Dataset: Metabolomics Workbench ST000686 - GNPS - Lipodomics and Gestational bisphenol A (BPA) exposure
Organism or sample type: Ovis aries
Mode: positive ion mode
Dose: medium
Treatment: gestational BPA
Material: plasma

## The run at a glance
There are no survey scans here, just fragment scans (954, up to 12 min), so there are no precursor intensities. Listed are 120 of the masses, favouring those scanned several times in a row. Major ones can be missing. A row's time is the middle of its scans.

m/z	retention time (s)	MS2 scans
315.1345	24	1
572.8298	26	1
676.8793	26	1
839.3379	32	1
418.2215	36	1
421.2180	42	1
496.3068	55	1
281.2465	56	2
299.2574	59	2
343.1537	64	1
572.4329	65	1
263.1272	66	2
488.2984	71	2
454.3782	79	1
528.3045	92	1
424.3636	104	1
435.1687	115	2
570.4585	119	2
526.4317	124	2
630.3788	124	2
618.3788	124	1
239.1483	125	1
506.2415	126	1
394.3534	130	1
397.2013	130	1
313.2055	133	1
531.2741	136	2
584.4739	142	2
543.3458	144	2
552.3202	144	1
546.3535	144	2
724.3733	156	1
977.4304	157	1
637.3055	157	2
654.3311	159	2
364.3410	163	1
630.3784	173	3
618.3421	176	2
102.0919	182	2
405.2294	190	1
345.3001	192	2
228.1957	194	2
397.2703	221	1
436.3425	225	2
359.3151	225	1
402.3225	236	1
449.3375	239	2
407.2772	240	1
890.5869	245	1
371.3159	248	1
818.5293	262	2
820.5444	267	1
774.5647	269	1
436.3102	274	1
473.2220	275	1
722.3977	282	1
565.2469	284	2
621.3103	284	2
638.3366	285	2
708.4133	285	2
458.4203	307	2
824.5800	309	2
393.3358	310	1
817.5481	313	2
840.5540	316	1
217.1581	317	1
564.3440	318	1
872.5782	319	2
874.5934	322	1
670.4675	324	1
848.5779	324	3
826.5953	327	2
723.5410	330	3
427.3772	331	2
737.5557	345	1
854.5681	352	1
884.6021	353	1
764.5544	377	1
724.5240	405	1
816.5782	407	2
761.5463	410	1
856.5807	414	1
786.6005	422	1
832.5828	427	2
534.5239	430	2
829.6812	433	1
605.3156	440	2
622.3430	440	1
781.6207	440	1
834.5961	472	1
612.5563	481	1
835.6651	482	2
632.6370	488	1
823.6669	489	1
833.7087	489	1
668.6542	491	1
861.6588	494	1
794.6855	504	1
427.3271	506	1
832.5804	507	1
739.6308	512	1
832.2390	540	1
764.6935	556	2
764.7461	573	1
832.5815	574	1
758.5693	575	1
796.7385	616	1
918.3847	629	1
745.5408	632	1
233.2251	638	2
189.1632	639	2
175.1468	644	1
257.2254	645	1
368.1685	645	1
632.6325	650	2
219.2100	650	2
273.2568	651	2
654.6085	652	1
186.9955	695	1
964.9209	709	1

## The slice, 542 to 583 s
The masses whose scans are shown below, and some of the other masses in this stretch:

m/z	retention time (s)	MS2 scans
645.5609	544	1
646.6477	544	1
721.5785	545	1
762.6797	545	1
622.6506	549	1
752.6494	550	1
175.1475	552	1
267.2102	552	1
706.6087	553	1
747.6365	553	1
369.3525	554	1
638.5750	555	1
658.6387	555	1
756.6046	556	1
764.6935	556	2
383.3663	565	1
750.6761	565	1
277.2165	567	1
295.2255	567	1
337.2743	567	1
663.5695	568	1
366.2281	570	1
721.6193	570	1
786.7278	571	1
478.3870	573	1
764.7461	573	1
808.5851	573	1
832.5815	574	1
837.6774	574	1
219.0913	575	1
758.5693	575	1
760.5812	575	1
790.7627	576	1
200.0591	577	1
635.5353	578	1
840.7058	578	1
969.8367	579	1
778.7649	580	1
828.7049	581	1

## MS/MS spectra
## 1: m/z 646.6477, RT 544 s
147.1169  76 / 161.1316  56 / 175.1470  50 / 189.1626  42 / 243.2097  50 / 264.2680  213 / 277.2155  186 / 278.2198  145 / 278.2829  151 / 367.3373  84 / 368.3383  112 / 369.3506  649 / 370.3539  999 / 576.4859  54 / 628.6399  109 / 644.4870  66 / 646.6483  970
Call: Mass differences fit H2O to 628.6399. Tentative composition C43H84NO2+.

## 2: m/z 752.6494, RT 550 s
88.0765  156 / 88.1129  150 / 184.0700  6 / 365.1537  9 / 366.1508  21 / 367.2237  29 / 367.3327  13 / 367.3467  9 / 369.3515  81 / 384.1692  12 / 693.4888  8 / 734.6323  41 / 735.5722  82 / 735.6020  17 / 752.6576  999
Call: Small ions: 88.1129 C5H14N+, 88.0765 C4H10NO+. Formula: undetermined. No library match.

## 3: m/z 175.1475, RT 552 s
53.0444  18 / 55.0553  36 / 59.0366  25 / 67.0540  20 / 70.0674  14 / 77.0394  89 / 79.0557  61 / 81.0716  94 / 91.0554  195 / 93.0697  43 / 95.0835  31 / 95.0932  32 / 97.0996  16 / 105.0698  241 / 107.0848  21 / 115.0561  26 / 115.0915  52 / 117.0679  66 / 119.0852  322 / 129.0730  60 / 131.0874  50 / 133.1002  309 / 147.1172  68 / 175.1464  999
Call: Mass differences fit C2H4 to 147.1172, C3H6 to 133.1002, C4H8 to 119.0852. Small ions: 147.1172 C11H15+, 119.0852 C9H11+, 105.0698 C8H9+, 91.0554 C7H7+, 77.0394 C6H5+. Tentative formulas, best first: C13H19+, score 0.73. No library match.

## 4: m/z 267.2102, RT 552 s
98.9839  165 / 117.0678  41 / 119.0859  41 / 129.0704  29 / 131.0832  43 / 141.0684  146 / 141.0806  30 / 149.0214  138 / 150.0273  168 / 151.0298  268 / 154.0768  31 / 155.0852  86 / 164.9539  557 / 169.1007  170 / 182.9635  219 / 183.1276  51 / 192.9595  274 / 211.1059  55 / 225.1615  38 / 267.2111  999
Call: Tentative composition C20H27+. This spectrum alone may not be enough to confirm it.

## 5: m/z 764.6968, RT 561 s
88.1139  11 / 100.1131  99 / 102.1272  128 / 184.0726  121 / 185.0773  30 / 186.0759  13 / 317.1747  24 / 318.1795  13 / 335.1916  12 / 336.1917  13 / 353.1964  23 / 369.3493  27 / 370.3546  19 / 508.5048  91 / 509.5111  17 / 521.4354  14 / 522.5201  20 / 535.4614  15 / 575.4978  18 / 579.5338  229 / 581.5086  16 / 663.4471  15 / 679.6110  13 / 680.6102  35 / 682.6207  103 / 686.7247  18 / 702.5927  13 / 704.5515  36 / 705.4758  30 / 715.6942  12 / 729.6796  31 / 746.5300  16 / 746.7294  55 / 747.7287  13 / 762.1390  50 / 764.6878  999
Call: Small ions: 102.1272 C6H16N+, 100.1131 C6H14N+. Formula: undetermined. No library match.

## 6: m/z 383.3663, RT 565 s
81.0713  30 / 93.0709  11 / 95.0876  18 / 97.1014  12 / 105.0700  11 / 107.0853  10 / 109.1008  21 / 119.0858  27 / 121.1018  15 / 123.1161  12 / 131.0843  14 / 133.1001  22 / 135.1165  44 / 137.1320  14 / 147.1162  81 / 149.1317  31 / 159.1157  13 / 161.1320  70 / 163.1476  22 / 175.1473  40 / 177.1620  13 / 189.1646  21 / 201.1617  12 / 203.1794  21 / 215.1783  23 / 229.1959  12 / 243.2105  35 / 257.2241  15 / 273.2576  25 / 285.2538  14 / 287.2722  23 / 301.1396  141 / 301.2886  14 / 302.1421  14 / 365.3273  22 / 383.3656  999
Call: Ion formula C28H47+; adduct and structure open. Class: Steroids and steroid derivatives.
Chance of each structure:
  0.10 Campesterol, CC(C)C(C)CCC(C)C1CCC2C3CC=C4CC(O)CCC4(C)C3CCC12C as [M+H-H2O]+
  0.07 C=C1CCC2(C)C(=CCC3C2CCC2(C)C(C(C)CCCC(C)C)CCC32)C1 as [M+H]+
  0.04 6alpha-hydroxycampestanol, CC(C)C(C)CCC(C)C1CCC2C3CC(O)C4CC(O)CCC4(C)C3CCC12C as [M+H-2H2O]+
  0.79 other

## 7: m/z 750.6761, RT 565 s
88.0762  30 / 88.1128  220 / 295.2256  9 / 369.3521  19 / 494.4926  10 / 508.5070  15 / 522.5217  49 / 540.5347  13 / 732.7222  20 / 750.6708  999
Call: Tentative composition C50H88NO3+.

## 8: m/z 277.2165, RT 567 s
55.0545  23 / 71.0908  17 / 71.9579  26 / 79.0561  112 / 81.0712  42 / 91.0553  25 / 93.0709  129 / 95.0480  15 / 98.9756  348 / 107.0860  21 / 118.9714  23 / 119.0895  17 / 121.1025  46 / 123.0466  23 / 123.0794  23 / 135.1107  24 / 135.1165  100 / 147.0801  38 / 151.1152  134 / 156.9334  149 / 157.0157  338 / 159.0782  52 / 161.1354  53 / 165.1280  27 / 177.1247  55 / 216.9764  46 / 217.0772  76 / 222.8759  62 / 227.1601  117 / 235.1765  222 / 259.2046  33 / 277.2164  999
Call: Tentative composition C18H29O2+. Some main peaks are unassigned, so the spectrum may be mixed.

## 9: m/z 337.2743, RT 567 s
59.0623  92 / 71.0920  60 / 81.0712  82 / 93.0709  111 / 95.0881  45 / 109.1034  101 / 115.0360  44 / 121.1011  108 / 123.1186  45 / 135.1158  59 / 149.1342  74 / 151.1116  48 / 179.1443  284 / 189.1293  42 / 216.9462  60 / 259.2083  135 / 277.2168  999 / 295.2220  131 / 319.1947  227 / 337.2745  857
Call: Small ions: 121.1011 C9H13+, 93.0709 C7H9+. Tentative formulas, best first: C21H37O3+, score 0.54. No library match.

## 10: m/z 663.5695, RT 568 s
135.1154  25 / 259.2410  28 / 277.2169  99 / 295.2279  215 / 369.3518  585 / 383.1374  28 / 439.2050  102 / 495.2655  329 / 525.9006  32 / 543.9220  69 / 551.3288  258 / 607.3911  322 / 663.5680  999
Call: C45H75O3+; most likely C45H74O3 as [M+H]+. No structure assigned.

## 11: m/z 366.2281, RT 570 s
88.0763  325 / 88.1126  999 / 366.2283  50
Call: Small ions: 88.1126 C5H14N+, 88.0763 C4H10NO+. Tentative formulas, best first: C20H32NO5+, score 0.54. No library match.

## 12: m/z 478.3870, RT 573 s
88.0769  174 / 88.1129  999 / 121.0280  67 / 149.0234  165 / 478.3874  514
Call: Tentative composition C29H52NO4+.

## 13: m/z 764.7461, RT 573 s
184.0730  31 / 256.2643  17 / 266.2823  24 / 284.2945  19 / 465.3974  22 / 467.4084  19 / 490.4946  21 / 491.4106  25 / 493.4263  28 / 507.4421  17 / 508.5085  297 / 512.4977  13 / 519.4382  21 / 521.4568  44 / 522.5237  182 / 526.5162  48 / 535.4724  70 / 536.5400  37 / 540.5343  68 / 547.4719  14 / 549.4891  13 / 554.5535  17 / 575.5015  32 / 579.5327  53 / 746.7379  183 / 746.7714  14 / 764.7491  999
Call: Mass differences fit H2O to 746.7379. Tentative composition C49H98NO4+.

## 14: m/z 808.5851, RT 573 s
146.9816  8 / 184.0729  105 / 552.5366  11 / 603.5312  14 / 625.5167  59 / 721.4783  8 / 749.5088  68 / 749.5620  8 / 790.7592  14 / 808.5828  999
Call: Mass differences fit C3H9N to 749.5088. Tentative composition C44H84NNaO8P+. Class: Glycerophospholipids.

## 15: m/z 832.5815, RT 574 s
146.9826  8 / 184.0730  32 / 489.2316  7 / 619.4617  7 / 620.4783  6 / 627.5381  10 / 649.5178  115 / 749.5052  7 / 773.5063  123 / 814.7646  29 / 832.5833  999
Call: Mass differences fit C3H9N to 773.5063. C46H84NNaO8P+; most likely C46H84NO8P as [M+Na]+. No structure assigned. Class: Glycerophospholipids.

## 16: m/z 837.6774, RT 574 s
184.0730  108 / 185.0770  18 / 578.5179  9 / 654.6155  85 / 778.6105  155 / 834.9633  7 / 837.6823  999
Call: Likely the lipid SM 42:1;O2 (C47H95N2O6P, [M+Na]+).

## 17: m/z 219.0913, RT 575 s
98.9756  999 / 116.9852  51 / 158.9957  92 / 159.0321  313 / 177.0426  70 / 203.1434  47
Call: Reads as metal adduct ion.

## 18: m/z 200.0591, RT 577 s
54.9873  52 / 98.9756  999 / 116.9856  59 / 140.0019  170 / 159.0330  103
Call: Probably not a sample metabolite as such: calcium adduct ion, CaC7H14NO3+.

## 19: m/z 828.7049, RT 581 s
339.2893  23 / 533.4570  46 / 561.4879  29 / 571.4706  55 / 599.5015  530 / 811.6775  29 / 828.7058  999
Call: Level 3: TG 49:5 | C52H90O6 | [M+NH4]+.

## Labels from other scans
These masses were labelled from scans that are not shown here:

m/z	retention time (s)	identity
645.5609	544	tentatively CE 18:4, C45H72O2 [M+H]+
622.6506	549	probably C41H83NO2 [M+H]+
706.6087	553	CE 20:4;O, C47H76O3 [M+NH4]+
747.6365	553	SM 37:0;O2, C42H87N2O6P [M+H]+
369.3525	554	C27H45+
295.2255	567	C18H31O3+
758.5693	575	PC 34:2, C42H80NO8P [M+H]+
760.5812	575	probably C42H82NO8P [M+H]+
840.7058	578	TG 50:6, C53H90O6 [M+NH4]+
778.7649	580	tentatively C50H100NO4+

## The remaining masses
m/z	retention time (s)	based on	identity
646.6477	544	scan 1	tentatively C43H84NO2+
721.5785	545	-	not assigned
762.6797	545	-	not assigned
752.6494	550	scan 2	not assigned
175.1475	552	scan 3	not assigned
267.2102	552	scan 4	tentatively C20H27+
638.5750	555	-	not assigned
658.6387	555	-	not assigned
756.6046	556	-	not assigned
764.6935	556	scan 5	not assigned
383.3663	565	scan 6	C28H47+
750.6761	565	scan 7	tentatively C50H88NO3+
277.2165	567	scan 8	tentatively C18H29O2+ (the spectrum may be mixed)
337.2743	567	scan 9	not assigned
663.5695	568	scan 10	probably C45H74O3 [M+H]+
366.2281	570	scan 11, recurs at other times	not assigned (perhaps background, or a peak's tail)
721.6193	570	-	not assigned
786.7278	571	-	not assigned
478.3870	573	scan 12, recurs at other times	tentatively C29H52NO4+ (perhaps background, or a peak's tail)
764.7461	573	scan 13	tentatively C49H98NO4+
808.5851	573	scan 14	tentatively C44H84NNaO8P+
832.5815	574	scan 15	probably C46H84NO8P [M+Na]+
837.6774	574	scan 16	likely SM 42:1;O2, C47H95N2O6P [M+Na]+
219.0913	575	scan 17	probably a metal adduct ion
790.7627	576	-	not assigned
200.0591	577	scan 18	probably a calcium adduct ion
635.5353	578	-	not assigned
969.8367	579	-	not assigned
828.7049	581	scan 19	TG 49:5, C52H90O6 [M+NH4]+